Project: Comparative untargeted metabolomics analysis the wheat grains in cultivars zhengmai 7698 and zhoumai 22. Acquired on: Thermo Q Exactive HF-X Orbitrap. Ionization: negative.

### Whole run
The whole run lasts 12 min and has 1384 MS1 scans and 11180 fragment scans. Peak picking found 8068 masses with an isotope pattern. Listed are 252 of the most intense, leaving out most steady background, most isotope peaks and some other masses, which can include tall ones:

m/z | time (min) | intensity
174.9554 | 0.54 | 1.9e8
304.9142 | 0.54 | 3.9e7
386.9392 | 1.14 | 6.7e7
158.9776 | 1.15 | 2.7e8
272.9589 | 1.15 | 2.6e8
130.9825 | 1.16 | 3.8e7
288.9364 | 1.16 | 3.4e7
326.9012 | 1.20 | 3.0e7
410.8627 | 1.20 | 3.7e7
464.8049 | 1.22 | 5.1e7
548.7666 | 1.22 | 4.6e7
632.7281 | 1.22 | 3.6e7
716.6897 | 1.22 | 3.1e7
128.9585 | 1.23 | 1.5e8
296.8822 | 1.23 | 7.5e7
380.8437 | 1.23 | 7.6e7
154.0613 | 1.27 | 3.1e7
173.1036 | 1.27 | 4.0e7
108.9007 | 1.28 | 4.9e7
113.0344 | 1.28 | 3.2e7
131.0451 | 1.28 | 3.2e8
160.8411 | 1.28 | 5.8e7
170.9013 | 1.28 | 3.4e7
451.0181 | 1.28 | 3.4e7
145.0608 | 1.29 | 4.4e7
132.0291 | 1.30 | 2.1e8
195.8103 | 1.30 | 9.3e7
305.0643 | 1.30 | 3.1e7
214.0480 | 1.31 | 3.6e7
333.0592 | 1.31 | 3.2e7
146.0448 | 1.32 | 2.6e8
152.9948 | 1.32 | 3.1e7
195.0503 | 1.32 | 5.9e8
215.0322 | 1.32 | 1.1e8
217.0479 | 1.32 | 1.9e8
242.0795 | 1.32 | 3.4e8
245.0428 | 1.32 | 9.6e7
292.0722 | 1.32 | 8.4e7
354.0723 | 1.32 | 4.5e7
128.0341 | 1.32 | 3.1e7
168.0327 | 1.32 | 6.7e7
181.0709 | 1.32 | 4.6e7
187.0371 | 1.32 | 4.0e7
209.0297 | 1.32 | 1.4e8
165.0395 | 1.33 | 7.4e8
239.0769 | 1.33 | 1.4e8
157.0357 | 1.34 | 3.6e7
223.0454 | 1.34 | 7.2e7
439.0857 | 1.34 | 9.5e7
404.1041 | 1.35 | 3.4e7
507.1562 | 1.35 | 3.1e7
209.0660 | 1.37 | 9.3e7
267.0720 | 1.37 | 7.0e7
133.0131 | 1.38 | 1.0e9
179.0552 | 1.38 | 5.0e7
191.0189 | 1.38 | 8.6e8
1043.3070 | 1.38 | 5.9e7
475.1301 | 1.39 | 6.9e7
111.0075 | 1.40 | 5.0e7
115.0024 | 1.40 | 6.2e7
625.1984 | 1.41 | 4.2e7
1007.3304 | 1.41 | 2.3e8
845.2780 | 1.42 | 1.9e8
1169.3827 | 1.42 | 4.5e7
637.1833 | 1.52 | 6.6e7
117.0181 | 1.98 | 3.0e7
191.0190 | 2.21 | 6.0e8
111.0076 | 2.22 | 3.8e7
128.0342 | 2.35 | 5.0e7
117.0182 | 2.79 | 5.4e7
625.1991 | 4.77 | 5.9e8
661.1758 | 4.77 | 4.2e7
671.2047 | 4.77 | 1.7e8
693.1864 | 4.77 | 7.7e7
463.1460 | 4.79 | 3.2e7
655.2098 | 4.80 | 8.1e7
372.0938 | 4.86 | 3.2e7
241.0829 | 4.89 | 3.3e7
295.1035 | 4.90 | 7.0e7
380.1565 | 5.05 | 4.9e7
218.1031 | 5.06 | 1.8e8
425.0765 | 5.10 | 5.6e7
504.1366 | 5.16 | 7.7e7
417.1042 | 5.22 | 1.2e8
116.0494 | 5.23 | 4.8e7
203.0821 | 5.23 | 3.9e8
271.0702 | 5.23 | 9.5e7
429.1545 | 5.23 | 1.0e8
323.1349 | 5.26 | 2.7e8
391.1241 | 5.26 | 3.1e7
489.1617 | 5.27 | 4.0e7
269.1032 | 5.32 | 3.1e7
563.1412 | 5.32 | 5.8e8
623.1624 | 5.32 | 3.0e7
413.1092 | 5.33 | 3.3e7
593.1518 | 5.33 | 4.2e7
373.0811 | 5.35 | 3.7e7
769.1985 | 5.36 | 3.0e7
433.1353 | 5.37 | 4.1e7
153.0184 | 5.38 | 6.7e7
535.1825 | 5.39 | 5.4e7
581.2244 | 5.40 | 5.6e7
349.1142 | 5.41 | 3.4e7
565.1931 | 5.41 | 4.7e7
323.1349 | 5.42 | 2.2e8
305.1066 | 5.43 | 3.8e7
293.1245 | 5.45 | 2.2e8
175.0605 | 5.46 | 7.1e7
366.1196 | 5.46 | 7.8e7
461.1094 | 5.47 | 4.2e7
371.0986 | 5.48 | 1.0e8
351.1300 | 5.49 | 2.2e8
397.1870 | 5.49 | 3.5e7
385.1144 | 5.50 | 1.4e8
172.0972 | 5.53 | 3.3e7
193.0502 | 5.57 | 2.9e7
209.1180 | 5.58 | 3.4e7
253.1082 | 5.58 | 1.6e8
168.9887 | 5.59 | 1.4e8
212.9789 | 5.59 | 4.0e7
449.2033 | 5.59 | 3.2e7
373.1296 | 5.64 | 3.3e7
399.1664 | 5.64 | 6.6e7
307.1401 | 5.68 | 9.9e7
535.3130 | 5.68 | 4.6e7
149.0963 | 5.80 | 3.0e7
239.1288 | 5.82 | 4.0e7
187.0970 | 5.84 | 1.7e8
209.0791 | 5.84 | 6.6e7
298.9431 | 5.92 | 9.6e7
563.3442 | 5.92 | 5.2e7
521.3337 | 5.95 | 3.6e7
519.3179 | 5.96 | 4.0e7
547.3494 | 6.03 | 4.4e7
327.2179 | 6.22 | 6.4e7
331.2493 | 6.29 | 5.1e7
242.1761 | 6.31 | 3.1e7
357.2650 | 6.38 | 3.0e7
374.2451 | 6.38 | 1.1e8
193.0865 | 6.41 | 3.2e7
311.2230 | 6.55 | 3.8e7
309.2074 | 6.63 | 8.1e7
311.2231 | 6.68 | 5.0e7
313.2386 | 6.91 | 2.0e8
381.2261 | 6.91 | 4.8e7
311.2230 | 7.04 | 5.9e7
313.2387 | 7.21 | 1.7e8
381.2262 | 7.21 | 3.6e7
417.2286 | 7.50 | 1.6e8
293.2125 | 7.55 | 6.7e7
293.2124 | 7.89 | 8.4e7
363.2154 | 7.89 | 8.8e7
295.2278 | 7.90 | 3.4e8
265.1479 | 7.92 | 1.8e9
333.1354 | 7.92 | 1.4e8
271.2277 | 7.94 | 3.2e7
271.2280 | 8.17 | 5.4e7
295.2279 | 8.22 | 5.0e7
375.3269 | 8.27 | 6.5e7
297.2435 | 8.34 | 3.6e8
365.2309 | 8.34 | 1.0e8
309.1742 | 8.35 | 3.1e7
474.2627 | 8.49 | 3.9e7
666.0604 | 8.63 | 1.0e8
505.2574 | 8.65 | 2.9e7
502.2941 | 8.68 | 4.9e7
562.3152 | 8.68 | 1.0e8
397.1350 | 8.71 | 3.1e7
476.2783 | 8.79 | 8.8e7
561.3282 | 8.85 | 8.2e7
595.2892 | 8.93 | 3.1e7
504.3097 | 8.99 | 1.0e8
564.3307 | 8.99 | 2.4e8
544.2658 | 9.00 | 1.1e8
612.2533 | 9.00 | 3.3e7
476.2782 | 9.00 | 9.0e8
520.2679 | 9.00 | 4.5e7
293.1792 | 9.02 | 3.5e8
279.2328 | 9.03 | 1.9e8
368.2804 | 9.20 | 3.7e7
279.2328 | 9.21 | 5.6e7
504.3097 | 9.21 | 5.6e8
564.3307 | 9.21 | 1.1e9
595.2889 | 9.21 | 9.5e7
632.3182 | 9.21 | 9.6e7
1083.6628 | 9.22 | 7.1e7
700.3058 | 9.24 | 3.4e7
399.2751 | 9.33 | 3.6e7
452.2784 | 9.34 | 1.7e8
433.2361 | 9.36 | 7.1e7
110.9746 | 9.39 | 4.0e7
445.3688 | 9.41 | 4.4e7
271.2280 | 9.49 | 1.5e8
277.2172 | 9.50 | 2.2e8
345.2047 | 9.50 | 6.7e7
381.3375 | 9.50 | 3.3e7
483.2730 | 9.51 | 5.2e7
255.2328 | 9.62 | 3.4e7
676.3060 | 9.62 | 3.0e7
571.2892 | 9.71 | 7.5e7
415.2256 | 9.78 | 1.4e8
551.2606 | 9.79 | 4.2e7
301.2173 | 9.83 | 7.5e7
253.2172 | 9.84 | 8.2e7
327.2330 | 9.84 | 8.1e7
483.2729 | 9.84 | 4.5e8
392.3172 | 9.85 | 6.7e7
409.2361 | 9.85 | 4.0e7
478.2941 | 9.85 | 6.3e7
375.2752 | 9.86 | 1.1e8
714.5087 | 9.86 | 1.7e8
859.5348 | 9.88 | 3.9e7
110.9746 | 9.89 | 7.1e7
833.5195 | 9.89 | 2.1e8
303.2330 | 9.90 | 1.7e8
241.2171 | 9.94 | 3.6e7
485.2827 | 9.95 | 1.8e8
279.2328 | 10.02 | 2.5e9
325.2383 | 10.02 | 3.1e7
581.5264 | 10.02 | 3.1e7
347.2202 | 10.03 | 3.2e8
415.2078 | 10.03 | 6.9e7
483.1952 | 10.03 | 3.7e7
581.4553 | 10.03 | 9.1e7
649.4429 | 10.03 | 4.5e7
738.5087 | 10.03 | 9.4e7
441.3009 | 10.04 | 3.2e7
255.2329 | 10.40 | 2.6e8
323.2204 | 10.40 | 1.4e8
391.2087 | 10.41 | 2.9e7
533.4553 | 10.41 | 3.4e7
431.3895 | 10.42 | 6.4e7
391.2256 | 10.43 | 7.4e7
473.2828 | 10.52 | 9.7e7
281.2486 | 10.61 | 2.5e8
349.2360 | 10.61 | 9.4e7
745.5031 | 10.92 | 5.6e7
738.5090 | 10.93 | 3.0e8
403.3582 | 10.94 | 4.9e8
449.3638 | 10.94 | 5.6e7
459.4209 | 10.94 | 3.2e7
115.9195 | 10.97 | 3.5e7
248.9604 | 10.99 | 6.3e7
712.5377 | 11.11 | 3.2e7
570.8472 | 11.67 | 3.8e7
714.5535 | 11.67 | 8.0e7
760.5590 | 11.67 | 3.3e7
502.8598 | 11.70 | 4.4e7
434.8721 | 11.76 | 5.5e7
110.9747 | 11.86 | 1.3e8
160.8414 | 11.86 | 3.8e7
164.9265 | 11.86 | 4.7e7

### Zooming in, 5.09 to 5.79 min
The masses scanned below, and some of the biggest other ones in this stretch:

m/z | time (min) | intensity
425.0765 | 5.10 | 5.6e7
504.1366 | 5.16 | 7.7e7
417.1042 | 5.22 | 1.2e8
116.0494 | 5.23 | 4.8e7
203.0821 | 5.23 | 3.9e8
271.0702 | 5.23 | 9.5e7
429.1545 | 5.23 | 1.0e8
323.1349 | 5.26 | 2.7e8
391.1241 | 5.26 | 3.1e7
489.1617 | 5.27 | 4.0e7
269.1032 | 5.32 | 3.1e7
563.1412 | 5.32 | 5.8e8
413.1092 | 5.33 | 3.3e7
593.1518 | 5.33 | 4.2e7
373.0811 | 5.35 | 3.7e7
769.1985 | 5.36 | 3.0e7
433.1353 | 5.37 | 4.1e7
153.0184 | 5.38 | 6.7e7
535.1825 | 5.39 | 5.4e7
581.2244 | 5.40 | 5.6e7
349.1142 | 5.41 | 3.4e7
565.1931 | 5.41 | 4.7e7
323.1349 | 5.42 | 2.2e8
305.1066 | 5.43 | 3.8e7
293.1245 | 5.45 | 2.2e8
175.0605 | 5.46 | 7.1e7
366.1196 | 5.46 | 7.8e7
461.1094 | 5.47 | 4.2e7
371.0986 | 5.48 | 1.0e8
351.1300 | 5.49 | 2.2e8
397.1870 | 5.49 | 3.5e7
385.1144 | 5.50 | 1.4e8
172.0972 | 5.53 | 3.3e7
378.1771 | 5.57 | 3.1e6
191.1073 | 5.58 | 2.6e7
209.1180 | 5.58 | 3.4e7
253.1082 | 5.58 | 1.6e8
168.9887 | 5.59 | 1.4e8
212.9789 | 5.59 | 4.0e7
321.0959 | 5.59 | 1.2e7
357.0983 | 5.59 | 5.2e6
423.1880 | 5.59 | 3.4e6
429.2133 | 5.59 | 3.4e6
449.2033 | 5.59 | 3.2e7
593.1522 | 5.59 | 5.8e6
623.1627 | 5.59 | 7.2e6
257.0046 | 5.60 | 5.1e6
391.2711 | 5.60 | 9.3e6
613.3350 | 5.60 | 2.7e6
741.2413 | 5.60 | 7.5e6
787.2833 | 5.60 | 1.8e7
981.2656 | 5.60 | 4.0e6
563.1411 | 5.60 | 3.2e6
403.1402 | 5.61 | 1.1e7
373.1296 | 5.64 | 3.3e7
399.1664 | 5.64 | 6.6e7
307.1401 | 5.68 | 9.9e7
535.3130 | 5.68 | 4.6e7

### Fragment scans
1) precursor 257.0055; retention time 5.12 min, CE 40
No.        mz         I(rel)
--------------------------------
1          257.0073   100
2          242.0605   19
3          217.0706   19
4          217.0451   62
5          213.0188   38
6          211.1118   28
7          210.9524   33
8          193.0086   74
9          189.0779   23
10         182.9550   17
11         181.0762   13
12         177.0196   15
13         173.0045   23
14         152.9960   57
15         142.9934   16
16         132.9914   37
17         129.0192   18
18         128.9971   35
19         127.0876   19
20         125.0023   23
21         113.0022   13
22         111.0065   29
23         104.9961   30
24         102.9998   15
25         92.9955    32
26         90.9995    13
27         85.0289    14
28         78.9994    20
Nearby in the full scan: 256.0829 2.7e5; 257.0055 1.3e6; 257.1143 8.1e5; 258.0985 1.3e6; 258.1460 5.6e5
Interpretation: Unknown. The spectrum may be mixed.

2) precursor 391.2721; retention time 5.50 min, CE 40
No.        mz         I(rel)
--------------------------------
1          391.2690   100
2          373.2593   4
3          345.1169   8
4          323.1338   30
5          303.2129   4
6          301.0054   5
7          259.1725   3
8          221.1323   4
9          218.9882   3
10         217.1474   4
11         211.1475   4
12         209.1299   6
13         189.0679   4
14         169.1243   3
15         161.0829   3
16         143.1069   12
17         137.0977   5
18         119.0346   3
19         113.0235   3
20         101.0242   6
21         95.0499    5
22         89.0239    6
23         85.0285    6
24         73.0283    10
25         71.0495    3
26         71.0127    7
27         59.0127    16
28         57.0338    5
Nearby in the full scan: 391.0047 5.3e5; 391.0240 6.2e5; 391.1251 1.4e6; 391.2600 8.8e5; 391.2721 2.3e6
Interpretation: Unassigned. The spectrum may be mixed.

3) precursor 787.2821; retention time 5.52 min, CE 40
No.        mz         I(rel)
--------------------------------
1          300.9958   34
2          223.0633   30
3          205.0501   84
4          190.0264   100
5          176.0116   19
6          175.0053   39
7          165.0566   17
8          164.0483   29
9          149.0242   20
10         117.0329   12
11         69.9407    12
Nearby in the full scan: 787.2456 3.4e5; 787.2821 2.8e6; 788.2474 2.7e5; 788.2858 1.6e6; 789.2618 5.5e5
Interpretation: Ion C39H47O17-, likely [M-H]- of C39H48O17; structure open.
Possible structures for C39H48O17 [M-H]- (probability): COc1cc(C=CC(=O)OCC2OC(OCC3C(CO)Cc4cc(OC)c(O)c(OC)c4C3c3cc(OC)c(O)c(OC)c3)C(O)C(O)C2O)cc(OC)c1O: 0.08; COc1cc(C=CC(=O)OCC2OC(OCC3C(Cc4cc(OC)c(O)c(OC)c4)COC3c3cc(OC)c(O)c(OC)c3)C(O)C(O)C2O)cc(OC)c1O: 0.04; COc1cc(C=CC(=O)OCC2OC(OCC3C(OC)Cc4cc(OC)c(O)c(OC)c4C3c3cc(OC)c(O)c(OC)c3)C(O)C(O)C2O)cc(OC)c1O: 0.03; other: 0.85
Peaks: 205.0501 = C11H9O4-; 190.0264 = C10H6O4-•; 149.0242 = C8H5O3-; 117.0329 = C8H5O-

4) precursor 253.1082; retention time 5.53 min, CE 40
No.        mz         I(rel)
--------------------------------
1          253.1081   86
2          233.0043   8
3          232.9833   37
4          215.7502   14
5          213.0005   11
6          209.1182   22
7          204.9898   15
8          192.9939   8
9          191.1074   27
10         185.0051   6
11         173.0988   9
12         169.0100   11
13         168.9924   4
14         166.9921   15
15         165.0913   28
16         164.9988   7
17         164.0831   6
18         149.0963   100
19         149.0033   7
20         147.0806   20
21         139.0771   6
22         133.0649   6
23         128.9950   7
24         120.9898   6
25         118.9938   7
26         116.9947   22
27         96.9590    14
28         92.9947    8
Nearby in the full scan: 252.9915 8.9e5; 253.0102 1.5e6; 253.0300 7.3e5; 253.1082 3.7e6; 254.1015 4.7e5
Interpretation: No confident match or formula.

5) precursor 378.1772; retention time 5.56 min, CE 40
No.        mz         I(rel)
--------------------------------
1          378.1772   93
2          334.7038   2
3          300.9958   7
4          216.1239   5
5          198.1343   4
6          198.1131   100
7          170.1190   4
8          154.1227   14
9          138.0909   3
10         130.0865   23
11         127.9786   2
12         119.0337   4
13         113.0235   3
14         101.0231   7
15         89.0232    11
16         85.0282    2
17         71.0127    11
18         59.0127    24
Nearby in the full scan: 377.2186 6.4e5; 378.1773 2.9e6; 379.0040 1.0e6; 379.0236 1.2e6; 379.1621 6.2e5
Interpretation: Losses from the precursor: C6H12O6 to 198.1131.

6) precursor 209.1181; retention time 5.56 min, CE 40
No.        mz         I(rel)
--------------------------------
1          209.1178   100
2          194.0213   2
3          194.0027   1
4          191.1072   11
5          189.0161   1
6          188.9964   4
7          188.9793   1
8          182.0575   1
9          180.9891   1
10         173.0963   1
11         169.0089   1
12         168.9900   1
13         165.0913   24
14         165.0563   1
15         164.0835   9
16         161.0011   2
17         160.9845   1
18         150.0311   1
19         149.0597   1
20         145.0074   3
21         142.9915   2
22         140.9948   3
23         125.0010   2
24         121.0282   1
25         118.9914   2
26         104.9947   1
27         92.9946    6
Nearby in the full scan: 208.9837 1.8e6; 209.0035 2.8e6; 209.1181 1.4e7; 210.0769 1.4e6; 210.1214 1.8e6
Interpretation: Ion C12H17O3-, likely [M-H]- of C12H18O3; structure open.
Peaks: 209.1178 = precursor; 191.1072 = C12H15O2-; 173.0963 = C12H13O-; 165.0913 = C10H13O2-; 164.0835 = C10H12O2-•

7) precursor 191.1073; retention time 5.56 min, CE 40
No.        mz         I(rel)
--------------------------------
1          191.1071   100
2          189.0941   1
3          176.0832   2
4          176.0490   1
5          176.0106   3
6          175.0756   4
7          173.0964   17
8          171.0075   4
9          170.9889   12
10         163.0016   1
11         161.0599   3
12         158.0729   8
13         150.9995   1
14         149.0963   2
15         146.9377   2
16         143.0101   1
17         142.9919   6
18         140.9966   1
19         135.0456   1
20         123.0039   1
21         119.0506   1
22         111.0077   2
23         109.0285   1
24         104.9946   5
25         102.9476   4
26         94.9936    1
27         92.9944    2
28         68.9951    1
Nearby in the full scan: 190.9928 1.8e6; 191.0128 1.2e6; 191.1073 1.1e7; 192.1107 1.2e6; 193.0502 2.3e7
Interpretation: Tentative composition C12H15O2-.

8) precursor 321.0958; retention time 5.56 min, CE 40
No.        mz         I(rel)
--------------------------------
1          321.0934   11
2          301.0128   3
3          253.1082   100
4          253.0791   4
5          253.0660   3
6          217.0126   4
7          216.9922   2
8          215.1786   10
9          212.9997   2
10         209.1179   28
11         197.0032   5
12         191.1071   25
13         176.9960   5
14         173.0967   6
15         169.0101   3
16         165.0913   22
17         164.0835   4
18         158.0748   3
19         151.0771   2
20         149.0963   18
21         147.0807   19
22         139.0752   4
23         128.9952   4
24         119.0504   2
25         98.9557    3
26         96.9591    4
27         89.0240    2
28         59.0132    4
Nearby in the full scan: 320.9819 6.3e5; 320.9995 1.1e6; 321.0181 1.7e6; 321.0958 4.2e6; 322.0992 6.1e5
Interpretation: Ion C14H18NaO7-, likely [M-H+HCOONa]- of C13H18O5; structure open. Another ion of the same compound would help confirm this. The spectrum may be mixed.
Peaks: 321.0934 = precursor; 209.1179 = C12H17O3-; 191.1071 = C12H15O2-; 173.0967 = C12H13O-; 165.0913 = C10H13O2-; 149.0963 = C10H13O-; 147.0807 = C10H11O-; 139.0752 = C8H11O2-; 59.0132 = C2H3O2-

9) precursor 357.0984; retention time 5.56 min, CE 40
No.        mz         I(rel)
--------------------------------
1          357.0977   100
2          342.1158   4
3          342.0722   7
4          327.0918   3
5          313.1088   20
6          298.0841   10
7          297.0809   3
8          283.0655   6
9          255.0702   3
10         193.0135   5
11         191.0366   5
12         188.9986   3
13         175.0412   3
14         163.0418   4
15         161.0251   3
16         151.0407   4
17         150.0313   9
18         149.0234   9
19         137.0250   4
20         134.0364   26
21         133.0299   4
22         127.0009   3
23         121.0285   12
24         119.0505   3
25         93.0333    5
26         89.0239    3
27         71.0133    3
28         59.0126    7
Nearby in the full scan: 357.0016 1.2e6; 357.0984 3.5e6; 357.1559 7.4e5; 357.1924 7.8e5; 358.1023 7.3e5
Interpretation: Tentative composition C19H17O7-. The spectrum may be mixed.
Peaks: 357.0977 = precursor; 342.0722 = C18H14O7-•; 193.0135 = C9H5O5-; 150.0313 = C8H6O3-•; 149.0234 = C8H5O3-; 134.0364 = C8H6O2-•; 121.0285 = C7H5O2-; 119.0505 = C8H7O-; 93.0333 = C6H5O-; 89.0239 = C3H5O3-; 71.0133 = C3H3O2-; 59.0126 = C2H3O2-

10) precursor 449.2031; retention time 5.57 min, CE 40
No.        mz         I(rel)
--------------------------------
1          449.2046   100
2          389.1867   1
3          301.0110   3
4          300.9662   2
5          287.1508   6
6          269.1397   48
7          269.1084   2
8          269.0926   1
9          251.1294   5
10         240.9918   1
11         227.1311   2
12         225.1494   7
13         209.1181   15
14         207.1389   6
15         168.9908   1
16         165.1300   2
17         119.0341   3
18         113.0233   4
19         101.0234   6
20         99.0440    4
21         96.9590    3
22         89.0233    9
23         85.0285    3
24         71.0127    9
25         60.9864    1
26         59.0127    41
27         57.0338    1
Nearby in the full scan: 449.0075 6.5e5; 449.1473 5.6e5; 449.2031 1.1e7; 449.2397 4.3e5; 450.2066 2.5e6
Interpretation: Unassigned.

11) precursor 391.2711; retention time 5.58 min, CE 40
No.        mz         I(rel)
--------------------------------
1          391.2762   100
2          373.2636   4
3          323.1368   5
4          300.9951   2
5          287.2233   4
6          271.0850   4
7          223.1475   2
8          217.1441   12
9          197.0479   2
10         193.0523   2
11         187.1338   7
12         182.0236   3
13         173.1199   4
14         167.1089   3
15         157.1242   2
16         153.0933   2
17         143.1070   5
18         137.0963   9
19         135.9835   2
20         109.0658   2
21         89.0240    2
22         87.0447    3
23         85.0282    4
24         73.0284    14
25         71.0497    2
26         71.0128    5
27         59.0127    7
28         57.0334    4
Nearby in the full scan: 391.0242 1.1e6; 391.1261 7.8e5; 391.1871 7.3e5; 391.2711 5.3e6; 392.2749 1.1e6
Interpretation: No confident match or formula.

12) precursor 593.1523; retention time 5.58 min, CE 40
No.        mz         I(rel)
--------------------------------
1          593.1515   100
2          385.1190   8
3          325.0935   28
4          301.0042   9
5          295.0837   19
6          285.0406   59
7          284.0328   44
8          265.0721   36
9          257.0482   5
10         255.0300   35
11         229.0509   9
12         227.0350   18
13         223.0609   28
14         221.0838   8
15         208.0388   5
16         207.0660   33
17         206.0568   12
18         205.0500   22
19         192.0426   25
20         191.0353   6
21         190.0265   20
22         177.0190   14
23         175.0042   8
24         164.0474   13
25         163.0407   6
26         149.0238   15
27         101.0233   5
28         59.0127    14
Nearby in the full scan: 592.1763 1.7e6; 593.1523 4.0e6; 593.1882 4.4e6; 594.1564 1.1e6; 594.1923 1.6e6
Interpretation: Unknown. The spectrum may be mixed.

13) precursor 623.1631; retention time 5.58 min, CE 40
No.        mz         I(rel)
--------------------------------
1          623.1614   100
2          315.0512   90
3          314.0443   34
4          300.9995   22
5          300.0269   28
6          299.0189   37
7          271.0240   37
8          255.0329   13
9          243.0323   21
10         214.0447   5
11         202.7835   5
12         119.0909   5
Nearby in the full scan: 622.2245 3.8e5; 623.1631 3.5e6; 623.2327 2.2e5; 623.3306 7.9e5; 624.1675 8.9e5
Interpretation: The ion is C28H31O16-. This scan alone may not settle the call.

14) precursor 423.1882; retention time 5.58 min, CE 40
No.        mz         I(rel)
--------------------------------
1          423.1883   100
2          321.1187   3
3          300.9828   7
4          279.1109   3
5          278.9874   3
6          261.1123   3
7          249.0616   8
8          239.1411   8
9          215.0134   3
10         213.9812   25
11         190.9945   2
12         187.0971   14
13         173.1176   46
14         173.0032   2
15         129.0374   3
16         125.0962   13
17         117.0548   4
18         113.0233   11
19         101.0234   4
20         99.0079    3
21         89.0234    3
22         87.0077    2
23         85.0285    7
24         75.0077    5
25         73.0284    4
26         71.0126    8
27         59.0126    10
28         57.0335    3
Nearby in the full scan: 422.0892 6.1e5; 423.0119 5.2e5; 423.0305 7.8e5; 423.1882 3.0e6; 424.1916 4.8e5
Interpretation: Unknown.

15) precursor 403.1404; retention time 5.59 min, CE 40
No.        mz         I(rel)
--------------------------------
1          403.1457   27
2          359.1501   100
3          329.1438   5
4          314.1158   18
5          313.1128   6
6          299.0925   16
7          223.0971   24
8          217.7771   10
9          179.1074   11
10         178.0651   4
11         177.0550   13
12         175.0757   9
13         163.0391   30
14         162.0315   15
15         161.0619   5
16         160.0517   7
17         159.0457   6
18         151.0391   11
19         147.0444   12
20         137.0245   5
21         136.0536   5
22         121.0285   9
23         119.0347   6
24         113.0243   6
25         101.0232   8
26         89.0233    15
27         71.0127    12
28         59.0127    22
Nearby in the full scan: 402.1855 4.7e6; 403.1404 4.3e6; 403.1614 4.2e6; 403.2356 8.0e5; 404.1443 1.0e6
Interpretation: Tentative composition C21H23O8-. The spectrum may be mixed.
Peaks: 223.0971 = C12H15O4-; 179.1074 = C11H15O2-; 177.0550 = C10H9O3-; 175.0757 = C11H11O2-; 163.0391 = C9H7O3-; 162.0315 = C9H6O3-•; 151.0391 = C8H7O3-; 147.0444 = C9H7O2-; 137.0245 = C7H5O3-; 121.0285 = C7H5O2-; 119.0347 = C4H7O4-; 113.0243 = C5H5O3-; 101.0232 = C4H5O3-; 89.0233 = C3H5O3-; 71.0127 = C3H3O2-; 59.0127 = C2H3O2-

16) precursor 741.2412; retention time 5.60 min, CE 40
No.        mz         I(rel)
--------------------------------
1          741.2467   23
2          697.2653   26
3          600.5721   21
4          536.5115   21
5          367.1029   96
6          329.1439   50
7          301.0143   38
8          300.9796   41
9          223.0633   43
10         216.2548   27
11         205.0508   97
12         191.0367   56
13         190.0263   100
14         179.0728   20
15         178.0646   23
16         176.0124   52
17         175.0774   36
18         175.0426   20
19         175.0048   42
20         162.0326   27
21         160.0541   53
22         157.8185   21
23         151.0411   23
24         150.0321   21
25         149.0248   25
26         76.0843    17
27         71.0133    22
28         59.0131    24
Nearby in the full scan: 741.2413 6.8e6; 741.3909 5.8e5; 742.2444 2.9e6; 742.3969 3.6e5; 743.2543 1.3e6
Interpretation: Unknown.

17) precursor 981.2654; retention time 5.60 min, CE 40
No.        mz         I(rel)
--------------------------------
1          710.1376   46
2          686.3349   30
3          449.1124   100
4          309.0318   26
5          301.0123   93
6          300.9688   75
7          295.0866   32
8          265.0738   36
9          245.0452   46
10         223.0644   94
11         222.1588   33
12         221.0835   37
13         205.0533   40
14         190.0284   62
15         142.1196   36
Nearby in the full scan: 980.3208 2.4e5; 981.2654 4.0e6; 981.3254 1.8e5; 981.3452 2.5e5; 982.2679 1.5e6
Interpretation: The ion is C45H50NaO23-. Another ion of the same compound would help confirm this.

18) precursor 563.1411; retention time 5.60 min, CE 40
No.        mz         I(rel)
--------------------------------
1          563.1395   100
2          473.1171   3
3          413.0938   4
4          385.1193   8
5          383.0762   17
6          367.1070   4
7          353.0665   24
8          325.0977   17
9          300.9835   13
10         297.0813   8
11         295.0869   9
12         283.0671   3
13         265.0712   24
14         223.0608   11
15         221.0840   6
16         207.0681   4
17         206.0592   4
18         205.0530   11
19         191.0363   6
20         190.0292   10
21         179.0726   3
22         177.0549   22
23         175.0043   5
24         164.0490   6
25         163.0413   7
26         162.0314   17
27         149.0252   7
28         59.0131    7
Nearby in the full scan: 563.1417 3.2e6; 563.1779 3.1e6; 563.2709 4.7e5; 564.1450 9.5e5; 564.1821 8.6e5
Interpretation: The ion is C26H27O14-. The spectrum may be mixed.

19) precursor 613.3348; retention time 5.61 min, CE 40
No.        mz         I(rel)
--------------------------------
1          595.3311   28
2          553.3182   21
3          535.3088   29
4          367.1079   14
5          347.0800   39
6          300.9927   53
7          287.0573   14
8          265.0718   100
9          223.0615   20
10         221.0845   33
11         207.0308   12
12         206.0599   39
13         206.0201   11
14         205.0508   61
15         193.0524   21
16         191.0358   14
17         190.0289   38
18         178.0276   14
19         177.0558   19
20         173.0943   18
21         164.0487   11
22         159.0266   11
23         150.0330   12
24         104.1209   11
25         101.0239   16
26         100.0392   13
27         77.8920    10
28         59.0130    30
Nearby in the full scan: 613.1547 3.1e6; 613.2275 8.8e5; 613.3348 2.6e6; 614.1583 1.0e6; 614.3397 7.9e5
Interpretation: No confident match or formula. The spectrum may be mixed.

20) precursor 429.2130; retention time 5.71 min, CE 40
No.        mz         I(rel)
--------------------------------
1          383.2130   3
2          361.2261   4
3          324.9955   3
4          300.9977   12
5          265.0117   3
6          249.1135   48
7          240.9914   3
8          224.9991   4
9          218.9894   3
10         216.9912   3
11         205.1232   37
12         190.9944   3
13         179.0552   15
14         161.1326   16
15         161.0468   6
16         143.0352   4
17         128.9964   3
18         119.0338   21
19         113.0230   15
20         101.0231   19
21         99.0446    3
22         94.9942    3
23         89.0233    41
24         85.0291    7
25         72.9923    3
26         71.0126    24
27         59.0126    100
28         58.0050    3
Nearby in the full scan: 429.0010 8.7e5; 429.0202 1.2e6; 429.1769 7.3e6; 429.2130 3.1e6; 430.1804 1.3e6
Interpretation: Tentative composition C21H33O9-. This scan alone may not settle the call. The spectrum may be mixed.
Peaks: 179.0552 = C6H11O6-; 161.1326 = C12H17-; 119.0338 = C4H7O4-; 113.0230 = C5H5O3-; 101.0231 = C4H5O3-; 89.0233 = C3H5O3-; 85.0291 = C4H5O2-; 71.0126 = C3H3O2-; 59.0126 = C2H3O2-

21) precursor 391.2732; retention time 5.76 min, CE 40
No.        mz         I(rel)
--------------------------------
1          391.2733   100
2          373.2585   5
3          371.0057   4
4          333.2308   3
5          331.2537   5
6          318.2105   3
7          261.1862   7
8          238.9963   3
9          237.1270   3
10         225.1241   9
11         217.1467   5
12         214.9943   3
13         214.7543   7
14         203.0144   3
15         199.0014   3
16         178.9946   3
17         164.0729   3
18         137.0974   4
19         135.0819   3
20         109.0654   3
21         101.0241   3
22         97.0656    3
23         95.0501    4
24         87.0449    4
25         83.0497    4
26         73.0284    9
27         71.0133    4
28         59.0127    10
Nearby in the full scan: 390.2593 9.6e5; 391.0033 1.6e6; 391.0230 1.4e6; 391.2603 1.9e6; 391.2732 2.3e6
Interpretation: Not annotated. The spectrum may be mixed.

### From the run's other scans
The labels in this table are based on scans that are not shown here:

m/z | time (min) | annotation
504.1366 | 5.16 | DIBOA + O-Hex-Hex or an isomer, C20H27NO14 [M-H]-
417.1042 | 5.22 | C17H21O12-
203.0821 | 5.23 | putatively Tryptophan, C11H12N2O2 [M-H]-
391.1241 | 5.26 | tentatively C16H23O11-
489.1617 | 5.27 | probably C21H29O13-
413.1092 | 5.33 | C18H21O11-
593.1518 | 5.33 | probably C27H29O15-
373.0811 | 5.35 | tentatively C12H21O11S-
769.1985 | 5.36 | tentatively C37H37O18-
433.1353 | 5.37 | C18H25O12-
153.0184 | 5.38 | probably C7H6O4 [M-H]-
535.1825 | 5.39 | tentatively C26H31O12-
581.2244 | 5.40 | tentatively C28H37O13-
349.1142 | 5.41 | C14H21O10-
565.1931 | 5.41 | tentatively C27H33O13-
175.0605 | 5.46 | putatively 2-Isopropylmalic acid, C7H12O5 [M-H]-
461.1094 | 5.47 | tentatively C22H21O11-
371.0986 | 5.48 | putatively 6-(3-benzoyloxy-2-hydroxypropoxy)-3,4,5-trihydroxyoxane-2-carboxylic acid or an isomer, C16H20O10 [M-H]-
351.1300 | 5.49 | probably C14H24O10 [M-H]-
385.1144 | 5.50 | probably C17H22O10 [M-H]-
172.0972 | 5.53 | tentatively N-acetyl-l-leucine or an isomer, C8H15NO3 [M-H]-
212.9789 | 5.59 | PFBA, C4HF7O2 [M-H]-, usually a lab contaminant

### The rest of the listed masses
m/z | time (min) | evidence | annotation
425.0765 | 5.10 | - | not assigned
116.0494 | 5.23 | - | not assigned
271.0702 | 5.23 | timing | probably [M-H+HCOONa]- of the molecule that gives 203.0821 (putatively Tryptophan)
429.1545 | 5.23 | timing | probably [2M+Na-2H]- of the molecule that gives 203.0821 (putatively Tryptophan)
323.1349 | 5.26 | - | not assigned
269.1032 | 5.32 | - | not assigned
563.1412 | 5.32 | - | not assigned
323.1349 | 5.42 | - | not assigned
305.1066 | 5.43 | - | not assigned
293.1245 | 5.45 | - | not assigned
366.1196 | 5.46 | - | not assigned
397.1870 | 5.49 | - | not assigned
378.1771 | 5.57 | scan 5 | not assigned
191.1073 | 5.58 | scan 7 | tentatively C12H15O2-
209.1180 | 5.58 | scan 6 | probably C12H18O3 [M-H]-
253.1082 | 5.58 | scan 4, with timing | probably [M-H]- of the molecule that gives 321.0959 (C13H18O5)
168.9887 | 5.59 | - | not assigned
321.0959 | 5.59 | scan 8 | probably C13H18O5 [M-H+HCOONa]- (the spectrum may be mixed)
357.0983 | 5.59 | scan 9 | tentatively C19H17O7- (the spectrum may be mixed)
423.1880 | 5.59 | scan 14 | not assigned
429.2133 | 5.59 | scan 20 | tentatively C21H33O9- (the spectrum may be mixed)
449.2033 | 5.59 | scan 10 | not assigned
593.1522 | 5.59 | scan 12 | not assigned
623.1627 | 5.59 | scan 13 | probably C28H31O16-
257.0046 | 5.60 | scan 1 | not assigned
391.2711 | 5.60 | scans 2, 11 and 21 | not assigned
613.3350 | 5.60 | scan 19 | not assigned
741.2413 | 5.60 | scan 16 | not assigned
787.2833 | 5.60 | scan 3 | probably C39H48O17 [M-H]-
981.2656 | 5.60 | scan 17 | probably C45H50NaO23-
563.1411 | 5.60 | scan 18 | probably C26H27O14- (the spectrum may be mixed)
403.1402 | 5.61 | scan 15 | tentatively C21H23O8- (the spectrum may be mixed)
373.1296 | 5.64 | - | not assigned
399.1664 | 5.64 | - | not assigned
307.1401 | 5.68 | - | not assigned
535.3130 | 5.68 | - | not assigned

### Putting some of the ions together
- At 5.23 min, 3 masses probably come from one molecule, putatively Tryptophan (C11H12N2O2): 203.0821 [M-H]-, 271.0702 [M-H+HCOONa]- and 429.1545 [2M+Na-2H]-.
- At 5.59 min, 2 masses probably come from one molecule, C13H18O5: 321.0959 [M-H+HCOONa]- and 253.1082 [M-H]-.